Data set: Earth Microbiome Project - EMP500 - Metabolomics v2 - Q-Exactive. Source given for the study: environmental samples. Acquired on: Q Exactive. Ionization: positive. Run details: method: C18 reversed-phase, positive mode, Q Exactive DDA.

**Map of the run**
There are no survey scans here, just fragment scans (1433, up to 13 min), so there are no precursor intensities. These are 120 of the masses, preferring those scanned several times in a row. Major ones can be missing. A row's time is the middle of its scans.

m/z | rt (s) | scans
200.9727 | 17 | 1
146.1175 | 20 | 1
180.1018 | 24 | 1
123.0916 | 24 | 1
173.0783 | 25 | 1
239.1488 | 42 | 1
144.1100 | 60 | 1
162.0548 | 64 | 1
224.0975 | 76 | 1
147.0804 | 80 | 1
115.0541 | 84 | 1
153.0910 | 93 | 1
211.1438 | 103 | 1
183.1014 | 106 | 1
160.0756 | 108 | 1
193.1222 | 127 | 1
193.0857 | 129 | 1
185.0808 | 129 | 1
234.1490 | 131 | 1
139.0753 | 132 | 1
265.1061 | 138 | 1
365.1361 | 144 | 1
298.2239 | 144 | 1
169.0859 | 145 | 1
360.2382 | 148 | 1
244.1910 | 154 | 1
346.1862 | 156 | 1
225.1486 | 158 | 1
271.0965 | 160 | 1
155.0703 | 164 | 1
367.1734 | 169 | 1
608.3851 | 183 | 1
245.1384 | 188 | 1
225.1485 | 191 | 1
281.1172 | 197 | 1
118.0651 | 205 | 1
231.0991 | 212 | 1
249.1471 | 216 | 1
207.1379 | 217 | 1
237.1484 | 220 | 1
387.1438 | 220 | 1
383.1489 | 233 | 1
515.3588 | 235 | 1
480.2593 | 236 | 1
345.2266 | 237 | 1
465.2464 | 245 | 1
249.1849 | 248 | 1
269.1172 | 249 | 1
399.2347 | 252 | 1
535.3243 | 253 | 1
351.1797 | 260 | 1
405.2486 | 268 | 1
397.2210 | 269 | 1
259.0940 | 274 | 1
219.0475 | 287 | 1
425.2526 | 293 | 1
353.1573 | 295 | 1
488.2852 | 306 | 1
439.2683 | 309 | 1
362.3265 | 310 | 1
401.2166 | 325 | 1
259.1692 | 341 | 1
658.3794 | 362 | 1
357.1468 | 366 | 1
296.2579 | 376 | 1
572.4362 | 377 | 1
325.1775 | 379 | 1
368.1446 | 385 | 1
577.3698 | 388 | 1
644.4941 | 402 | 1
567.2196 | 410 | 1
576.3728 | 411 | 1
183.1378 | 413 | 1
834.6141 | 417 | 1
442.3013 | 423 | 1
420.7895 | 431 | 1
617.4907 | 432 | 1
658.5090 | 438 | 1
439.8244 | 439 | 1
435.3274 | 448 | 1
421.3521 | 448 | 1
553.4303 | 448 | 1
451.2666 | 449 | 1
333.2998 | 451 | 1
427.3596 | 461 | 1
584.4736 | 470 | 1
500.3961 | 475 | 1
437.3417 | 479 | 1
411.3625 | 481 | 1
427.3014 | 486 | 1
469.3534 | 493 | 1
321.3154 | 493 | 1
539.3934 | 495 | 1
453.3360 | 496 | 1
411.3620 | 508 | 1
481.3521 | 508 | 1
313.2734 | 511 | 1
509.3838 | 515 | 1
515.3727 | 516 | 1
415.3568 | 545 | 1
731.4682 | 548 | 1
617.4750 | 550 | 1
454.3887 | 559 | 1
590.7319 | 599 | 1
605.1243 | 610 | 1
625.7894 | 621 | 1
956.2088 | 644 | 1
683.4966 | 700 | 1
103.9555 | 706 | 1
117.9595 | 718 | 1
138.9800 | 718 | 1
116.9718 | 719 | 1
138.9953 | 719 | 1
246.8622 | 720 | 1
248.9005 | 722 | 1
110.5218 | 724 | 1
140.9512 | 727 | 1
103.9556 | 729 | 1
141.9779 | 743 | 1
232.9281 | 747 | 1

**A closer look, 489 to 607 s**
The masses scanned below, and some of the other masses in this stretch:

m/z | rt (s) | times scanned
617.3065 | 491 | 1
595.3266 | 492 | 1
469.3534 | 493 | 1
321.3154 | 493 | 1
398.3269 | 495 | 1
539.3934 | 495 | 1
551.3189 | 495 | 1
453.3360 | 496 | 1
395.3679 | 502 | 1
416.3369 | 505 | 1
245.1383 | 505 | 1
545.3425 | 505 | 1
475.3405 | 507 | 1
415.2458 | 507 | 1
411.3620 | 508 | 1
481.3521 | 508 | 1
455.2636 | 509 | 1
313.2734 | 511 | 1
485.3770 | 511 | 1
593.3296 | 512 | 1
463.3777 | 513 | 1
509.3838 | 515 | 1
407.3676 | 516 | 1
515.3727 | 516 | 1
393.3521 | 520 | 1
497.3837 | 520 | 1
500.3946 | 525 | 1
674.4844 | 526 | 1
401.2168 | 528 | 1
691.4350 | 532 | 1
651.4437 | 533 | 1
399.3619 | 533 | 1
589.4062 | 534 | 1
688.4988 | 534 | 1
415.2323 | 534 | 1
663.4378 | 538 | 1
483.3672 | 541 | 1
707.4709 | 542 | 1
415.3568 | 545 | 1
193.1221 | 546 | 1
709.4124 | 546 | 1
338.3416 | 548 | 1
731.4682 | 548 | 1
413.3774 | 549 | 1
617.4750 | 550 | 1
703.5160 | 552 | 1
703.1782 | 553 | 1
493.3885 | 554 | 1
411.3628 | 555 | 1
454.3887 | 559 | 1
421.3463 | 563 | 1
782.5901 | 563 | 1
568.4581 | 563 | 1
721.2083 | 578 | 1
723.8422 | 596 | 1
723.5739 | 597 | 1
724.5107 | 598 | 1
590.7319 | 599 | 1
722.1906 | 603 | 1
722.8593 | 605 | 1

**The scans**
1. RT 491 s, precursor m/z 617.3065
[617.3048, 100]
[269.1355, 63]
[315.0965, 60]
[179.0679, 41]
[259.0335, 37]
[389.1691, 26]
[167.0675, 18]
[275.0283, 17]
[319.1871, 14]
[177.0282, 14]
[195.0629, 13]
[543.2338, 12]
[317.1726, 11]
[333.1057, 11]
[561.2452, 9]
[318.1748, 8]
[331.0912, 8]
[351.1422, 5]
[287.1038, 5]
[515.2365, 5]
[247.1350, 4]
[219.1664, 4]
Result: Precursor loses C4H8 to 561.2452.

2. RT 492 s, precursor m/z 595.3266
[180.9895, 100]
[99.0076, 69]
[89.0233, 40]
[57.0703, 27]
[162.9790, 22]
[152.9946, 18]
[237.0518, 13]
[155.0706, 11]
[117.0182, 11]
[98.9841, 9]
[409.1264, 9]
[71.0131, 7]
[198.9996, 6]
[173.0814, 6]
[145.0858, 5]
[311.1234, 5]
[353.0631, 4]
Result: Tentative composition C28H52O11P+.
Fragment ions:
- 57.0703 = C4H9+
- 71.0131 = C3H3O2+
- 89.0233 = C3H5O3+
- 98.9841 = H4O4P+
- 99.0076 = C4H3O3+
- 117.0182 = C4H5O4+
- 145.0858 = C7H13O3+
- 152.9946 = C3H6O5P+
- 155.0706 = C8H11O3+
- 162.9790 = C4H4O5P+
- 173.0814 = C8H13O4+
- 180.9895 = C4H6O6P+
- 198.9996 = C4H8O7P+
- 237.0518 = C8H14O6P+
- 353.0631 = C12H18O10P+
- 409.1264 = C16H26O10P+

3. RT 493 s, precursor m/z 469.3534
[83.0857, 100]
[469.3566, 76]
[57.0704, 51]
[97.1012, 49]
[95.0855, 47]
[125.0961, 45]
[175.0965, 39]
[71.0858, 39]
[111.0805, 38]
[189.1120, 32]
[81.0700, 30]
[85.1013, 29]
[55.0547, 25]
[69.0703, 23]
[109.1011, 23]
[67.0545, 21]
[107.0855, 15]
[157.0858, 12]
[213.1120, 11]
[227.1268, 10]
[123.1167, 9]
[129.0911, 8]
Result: Tentative formulas, best first: C27H49O6+ 0.50. Top candidate: [M+H]+ of C27H48O6. Assuming C27H49O6+: assigned ions: 227.1268 C12H19O4+, 213.1120 C11H17O4+, 189.1120 C9H17O4+, 175.0965 C8H15O4+, 157.0858 C8H13O3+, 129.0911 C7H13O2+, 125.0961 C8H13O+, 123.1167 C9H15+, 111.0805 C7H11O+, 109.1011 C8H13+, 107.0855 C8H11+, 97.1012 C7H13+, 95.0855 C7H11+, 85.1013 C6H13+, 83.0857 C6H11+, 81.0700 C6H9+, 71.0858 C5H11+, 69.0703 C5H9+, 67.0545 C5H7+, 57.0704 C4H9+, 55.0547 C4H7+.

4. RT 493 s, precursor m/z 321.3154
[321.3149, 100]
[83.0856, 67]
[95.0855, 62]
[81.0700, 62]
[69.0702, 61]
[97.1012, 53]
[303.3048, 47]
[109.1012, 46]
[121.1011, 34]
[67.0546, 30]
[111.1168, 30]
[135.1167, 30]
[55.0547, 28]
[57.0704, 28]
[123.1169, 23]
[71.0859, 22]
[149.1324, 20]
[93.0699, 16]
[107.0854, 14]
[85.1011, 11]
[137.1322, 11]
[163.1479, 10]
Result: Ion C22H41O+, likely [M+H-H2O]+ of C22H42O2; structure open.
Fragment ions:
- 55.0547 = C4H7+
- 57.0704 = C4H9+
- 67.0546 = C5H7+
- 69.0702 = C5H9+
- 71.0859 = C5H11+
- 81.0700 = C6H9+
- 83.0856 = C6H11+
- 85.1011 = C6H13+
- 93.0699 = C7H9+
- 95.0855 = C7H11+
- 97.1012 = C7H13+
- 107.0854 = C8H11+
- 109.1012 = C8H13+
- 111.1168 = C8H15+
- 121.1011 = C9H13+
- 123.1169 = C9H15+
- 135.1167 = C10H15+
- 137.1322 = C10H17+
- 149.1324 = C11H17+
- 163.1479 = C12H19+
- 303.3048 = C22H39+ (H2O lost)
- 321.3149 = C22H41O+ (precursor)

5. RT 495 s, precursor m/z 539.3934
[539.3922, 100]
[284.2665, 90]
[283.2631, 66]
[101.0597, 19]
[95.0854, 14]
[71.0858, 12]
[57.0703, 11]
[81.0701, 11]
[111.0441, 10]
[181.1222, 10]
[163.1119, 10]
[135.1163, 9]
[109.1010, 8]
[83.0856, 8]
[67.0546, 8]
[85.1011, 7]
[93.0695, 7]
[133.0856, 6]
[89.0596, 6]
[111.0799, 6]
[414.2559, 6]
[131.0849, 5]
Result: Tentative composition C31H55O7+. A better scan would help confirm this.
Fragment ions:
- 57.0703 = C4H9+
- 67.0546 = C5H7+
- 71.0858 = C5H11+
- 81.0701 = C6H9+
- 83.0856 = C6H11+
- 85.1011 = C6H13+
- 93.0695 = C7H9+
- 95.0854 = C7H11+
- 101.0597 = C5H9O2+
- 109.1010 = C8H13+
- 111.0441 = C6H7O2+
- 111.0799 = C7H11O+
- 131.0849 = C10H11+
- 135.1163 = C10H15+
- 163.1119 = C11H15O+
- 181.1222 = C11H17O2+
- 283.2631 = C18H35O2+
- 539.3922 = C31H55O7+ (precursor)

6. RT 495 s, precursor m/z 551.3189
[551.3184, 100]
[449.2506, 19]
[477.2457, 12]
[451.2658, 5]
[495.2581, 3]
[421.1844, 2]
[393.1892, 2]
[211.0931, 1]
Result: Ion C28H48NaO9+, likely [M+Na]+ of C28H48O9; structure open. This ion alone may not settle the call.
Fragment ions:
- 211.0931 = C9H16NaO4+
- 393.1892 = C19H30NaO7+
- 421.1844 = C20H30NaO8+
- 449.2506 = C23H38NaO7+
- 451.2658 = C23H40NaO7+
- 477.2457 = C24H38NaO8+ (C4H10O lost)
- 551.3184 = C28H48NaO9+ (precursor)

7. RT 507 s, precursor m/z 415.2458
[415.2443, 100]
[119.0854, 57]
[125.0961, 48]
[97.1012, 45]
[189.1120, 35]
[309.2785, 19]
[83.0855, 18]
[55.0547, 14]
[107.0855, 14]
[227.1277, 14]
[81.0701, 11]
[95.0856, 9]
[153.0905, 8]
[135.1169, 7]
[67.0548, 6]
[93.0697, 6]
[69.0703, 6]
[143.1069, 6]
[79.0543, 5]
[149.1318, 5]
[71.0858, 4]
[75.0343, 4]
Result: Tentative composition C23H36NaO5+. This ion alone may not settle the call.
Fragment ions:
- 55.0547 = C4H7+
- 67.0548 = C5H7+
- 69.0703 = C5H9+
- 71.0858 = C5H11+
- 79.0543 = C6H7+
- 81.0701 = C6H9+
- 83.0855 = C6H11+
- 93.0697 = C7H9+
- 95.0856 = C7H11+
- 97.1012 = C7H13+
- 107.0855 = C8H11+
- 119.0854 = C9H11+
- 125.0961 = C8H13O+
- 135.1169 = C10H15+
- 143.1069 = C8H15O2+
- 149.1318 = C11H17+
- 153.0905 = C9H13O2+
- 189.1120 = C9H17O4+
- 227.1277 = C12H19O4+
- 415.2443 = C23H36NaO5+ (precursor)

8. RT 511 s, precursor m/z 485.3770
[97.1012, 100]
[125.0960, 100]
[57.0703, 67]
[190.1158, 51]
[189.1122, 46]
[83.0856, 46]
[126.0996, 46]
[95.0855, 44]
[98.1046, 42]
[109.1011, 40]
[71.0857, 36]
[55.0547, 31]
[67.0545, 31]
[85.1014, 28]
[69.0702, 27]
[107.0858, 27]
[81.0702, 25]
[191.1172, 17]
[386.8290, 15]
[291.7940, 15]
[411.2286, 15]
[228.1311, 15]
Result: Tentative formulas, best first: C35H49O+ 0.54; C27H53N2O3S+ 0.46. Assuming C35H49O+: fragment formulas: 125.0960 C8H13O+, 109.1011 C8H13+, 107.0858 C8H11+, 97.1012 C7H13+, 95.0855 C7H11+, 85.1014 C6H13+, 83.0856 C6H11+, 81.0702 C6H9+, 71.0857 C5H11+, 69.0702 C5H9+, 67.0545 C5H7+, 57.0703 C4H9+, 55.0547 C4H7+.

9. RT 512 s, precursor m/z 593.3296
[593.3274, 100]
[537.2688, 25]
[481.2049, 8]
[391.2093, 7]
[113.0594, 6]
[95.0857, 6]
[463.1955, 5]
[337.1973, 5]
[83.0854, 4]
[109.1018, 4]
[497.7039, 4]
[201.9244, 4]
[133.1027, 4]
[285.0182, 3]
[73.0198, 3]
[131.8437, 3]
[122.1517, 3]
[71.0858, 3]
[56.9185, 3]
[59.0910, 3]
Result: Ion formula C30H50NaO10+; adduct and structure open. A better scan would help confirm this.

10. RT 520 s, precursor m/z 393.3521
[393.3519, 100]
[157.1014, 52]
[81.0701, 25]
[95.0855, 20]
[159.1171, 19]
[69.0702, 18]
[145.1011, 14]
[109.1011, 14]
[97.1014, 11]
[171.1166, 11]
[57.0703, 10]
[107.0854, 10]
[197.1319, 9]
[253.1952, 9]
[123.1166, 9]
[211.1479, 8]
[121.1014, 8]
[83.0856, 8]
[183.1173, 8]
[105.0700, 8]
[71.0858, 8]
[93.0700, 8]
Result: Tentative composition C29H45+. This ion alone may not settle the call.
Fragment ions:
- 57.0703 = C4H9+
- 69.0702 = C5H9+
- 71.0858 = C5H11+
- 81.0701 = C6H9+
- 83.0856 = C6H11+
- 93.0700 = C7H9+
- 95.0855 = C7H11+
- 97.1014 = C7H13+
- 105.0700 = C8H9+
- 107.0854 = C8H11+
- 109.1011 = C8H13+
- 121.1014 = C9H13+
- 123.1166 = C9H15+
- 145.1011 = C11H13+
- 157.1014 = C12H13+
- 159.1171 = C12H15+
- 171.1166 = C13H15+
- 183.1173 = C14H15+
- 197.1319 = C15H17+
- 211.1479 = C16H19+
- 253.1952 = C19H25+
- 393.3519 = C29H45+ (precursor)

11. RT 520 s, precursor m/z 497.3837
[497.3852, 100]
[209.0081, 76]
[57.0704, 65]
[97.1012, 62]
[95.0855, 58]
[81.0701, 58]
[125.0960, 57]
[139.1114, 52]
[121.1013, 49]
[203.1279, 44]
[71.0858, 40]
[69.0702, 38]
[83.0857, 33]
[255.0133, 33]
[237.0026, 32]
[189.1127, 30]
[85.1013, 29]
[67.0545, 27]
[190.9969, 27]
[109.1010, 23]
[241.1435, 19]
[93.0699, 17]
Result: By mass alone: 139.1114 C9H15O+, 125.0960 C8H13O+, 121.1013 C9H13+, 109.1010 C8H13+, 97.1012 C7H13+, 95.0855 C7H11+, 93.0699 C7H9+, 85.1013 C6H13+, 83.0857 C6H11+, 81.0701 C6H9+, 71.0858 C5H11+, 69.0702 C5H9+, 67.0545 C5H7+, 57.0704 C4H9+.

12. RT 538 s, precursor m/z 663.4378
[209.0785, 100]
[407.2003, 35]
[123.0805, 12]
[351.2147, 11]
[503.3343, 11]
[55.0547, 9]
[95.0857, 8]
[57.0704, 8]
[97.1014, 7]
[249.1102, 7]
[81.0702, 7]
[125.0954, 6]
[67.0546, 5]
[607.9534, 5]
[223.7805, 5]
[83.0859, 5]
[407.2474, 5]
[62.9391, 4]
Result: By mass alone: 123.0805 C8H11O+, 97.1014 C7H13+, 95.0857 C7H11+, 81.0702 C6H9+, 67.0546 C5H7+, 55.0547 C4H7+.

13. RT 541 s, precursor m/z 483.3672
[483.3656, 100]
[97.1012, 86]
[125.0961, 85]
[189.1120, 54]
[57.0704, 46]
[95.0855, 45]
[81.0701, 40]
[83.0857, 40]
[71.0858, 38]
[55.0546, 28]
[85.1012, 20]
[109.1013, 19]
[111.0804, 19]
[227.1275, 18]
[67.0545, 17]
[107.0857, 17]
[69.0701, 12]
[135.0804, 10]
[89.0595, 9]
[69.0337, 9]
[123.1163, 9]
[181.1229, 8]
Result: Tentative composition C28H51O6+. This ion alone may not settle the call.
Fragment ions:
- 55.0546 = C4H7+
- 57.0704 = C4H9+
- 67.0545 = C5H7+
- 69.0337 = C4H5O+
- 69.0701 = C5H9+
- 71.0858 = C5H11+
- 81.0701 = C6H9+
- 83.0857 = C6H11+
- 85.1012 = C6H13+
- 95.0855 = C7H11+
- 97.1012 = C7H13+
- 107.0857 = C8H11+
- 109.1013 = C8H13+
- 111.0804 = C7H11O+
- 123.1163 = C9H15+
- 125.0961 = C8H13O+
- 135.0804 = C9H11O+
- 181.1229 = C11H17O2+
- 189.1120 = C9H17O4+
- 227.1275 = C12H19O4+
- 483.3656 = C28H51O6+ (precursor)

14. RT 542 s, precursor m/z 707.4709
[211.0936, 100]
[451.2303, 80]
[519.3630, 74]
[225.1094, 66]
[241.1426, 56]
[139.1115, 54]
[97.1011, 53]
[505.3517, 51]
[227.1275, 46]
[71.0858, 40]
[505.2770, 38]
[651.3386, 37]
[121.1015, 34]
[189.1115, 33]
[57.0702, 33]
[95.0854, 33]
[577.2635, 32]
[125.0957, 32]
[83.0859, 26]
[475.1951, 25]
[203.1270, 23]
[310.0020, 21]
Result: By mass alone: 139.1115 C9H15O+, 125.0957 C8H13O+, 121.1015 C9H13+, 97.1011 C7H13+, 95.0854 C7H11+, 83.0859 C6H11+, 71.0858 C5H11+, 57.0702 C4H9+.

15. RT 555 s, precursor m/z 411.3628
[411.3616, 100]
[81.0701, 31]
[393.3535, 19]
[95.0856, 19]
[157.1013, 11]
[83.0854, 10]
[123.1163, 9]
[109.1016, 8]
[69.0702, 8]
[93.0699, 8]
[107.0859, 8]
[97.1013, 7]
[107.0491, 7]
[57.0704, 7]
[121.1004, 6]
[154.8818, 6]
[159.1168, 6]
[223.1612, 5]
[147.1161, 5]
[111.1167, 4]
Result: Ion C29H47O+, likely [M+H]+ of C29H46O; structure open. Likely class: Steroids and steroid derivatives.
Possible structures (probability):
- Stigmasta-3,5-dien-7-one, CCC(CCC(C)C1CCC2C3C(=O)C=C4C=CCCC4(C)C3CCC12C)C(C)C as [M+H]+ (0.32)
- CCC(CCC(C)C1CCC2C3C(=O)C=C4CC(O)CCC4(C)C3CCC12C)C(C)C as [M+H-H2O]+ (0.06)
- Stigmasta-4,6-dien-3-one, CCC(CCC(C)C1CCC2C3C=CC4=CC(=O)CCC4(C)C3CCC12C)C(C)C as [M+H]+ (0.04)
- other (0.58)
Fragment ions:
- 57.0704 = C4H9+
- 69.0702 = C5H9+
- 81.0701 = C6H9+
- 83.0854 = C6H11+
- 93.0699 = C7H9+
- 95.0856 = C7H11+
- 97.1013 = C7H13+
- 107.0491 = C7H7O+
- 107.0859 = C8H11+
- 109.1016 = C8H13+
- 111.1167 = C8H15+
- 121.1004 = C9H13+
- 123.1163 = C9H15+
- 147.1161 = C11H15+
- 157.1013 = C12H13+
- 159.1168 = C12H15+
- 411.3616 = C29H47O+ (precursor)

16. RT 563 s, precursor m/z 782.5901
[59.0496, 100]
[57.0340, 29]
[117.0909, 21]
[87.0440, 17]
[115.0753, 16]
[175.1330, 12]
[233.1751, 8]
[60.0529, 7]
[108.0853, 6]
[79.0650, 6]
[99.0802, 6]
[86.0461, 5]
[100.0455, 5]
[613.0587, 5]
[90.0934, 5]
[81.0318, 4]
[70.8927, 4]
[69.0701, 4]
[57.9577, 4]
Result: By mass alone: 117.0909 C6H13O2+, 115.0753 C6H11O2+, 99.0802 C6H11O+, 87.0440 C4H7O2+, 59.0496 C3H7O+, 57.0340 C3H5O+.

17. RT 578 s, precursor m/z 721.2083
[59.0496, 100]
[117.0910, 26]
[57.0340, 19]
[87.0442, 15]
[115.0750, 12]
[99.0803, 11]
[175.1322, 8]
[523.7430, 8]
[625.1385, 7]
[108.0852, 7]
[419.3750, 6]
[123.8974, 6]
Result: By mass alone: 117.0910 C6H13O2+, 115.0750 C6H11O2+, 99.0803 C6H11O+, 87.0442 C4H7O2+, 59.0496 C3H7O+, 57.0340 C3H5O+. Tentative formulas, best first: C32H37N2O17+ 0.20; C30H42O18P+ 0.12.

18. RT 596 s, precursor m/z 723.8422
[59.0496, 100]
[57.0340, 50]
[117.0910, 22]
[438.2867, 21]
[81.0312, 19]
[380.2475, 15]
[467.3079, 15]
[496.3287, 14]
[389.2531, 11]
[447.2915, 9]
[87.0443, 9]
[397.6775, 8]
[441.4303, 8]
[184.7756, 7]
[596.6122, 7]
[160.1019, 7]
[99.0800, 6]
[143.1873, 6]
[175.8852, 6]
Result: By mass alone: 117.0910 C6H13O2+, 99.0800 C6H11O+, 87.0443 C4H7O2+, 59.0496 C3H7O+, 57.0340 C3H5O+.

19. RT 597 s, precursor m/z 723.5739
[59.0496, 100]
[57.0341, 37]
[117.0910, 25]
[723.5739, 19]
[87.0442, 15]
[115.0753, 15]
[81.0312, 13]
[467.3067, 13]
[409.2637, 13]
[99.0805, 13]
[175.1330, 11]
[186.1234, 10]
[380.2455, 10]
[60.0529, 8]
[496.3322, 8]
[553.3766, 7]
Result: By mass alone: 117.0910 C6H13O2+, 115.0753 C6H11O2+, 99.0805 C6H11O+, 87.0442 C4H7O2+, 59.0496 C3H7O+.

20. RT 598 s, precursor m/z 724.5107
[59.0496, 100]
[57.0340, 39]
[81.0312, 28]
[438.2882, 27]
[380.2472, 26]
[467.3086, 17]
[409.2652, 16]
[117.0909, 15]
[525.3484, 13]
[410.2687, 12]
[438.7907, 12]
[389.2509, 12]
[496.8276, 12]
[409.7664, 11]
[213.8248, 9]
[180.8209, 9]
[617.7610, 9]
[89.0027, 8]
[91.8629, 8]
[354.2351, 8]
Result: By mass alone: 117.0909 C6H13O2+, 59.0496 C3H7O+, 57.0340 C3H5O+.

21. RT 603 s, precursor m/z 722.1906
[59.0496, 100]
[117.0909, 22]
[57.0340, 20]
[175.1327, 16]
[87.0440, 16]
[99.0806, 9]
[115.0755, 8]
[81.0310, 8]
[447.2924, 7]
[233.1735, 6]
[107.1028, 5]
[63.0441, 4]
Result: By mass alone: 117.0909 C6H13O2+, 115.0755 C6H11O2+, 99.0806 C6H11O+, 87.0440 C4H7O2+, 59.0496 C3H7O+, 57.0340 C3H5O+.

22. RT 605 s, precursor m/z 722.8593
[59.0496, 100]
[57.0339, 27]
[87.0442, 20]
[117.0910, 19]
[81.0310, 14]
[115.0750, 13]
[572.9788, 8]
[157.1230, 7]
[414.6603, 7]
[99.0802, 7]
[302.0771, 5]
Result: By mass alone: 117.0910 C6H13O2+, 115.0750 C6H11O2+, 99.0802 C6H11O+, 87.0442 C4H7O2+, 59.0496 C3H7O+, 57.0339 C3H5O+.

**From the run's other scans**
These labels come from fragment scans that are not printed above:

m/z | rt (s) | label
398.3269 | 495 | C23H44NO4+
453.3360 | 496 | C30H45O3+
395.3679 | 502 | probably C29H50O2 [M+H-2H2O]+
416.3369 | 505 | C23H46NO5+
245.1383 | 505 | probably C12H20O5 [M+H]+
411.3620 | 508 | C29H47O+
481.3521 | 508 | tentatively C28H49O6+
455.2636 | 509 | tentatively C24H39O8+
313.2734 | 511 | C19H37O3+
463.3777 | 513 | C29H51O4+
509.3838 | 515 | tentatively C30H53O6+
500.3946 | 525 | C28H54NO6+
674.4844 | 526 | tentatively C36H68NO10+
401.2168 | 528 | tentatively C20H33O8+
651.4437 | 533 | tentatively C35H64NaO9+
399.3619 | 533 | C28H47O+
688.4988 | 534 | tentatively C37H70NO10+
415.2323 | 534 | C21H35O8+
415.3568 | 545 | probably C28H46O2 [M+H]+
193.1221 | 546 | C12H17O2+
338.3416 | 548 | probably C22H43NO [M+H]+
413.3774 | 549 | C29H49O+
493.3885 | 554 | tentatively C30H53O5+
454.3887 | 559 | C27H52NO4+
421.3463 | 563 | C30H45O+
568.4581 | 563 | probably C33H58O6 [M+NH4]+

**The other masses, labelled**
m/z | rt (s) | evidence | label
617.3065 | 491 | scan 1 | not assigned
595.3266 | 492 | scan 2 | tentatively C28H52O11P+
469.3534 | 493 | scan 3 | not assigned
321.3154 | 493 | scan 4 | probably C22H42O2 [M+H-H2O]+
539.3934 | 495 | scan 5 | tentatively C31H55O7+
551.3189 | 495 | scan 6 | probably C28H48O9 [M+Na]+
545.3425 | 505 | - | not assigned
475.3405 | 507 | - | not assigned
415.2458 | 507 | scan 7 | tentatively C23H36NaO5+
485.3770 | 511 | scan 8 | not assigned
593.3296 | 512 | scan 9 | probably C30H50NaO10+
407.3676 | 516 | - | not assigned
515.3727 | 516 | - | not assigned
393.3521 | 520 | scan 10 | tentatively C29H45+
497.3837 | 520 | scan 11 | not assigned
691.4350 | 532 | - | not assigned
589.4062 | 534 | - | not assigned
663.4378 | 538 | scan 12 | not assigned
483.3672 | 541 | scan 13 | tentatively C28H51O6+
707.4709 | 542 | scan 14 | not assigned
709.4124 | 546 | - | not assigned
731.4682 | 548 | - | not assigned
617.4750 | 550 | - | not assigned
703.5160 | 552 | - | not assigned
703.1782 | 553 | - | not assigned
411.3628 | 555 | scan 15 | probably C29H46O [M+H]+
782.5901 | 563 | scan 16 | not assigned
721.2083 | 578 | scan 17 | not assigned
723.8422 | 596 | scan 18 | not assigned
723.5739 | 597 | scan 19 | not assigned
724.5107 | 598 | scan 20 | not assigned
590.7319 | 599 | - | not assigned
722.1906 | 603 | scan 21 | not assigned
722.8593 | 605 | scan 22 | not assigned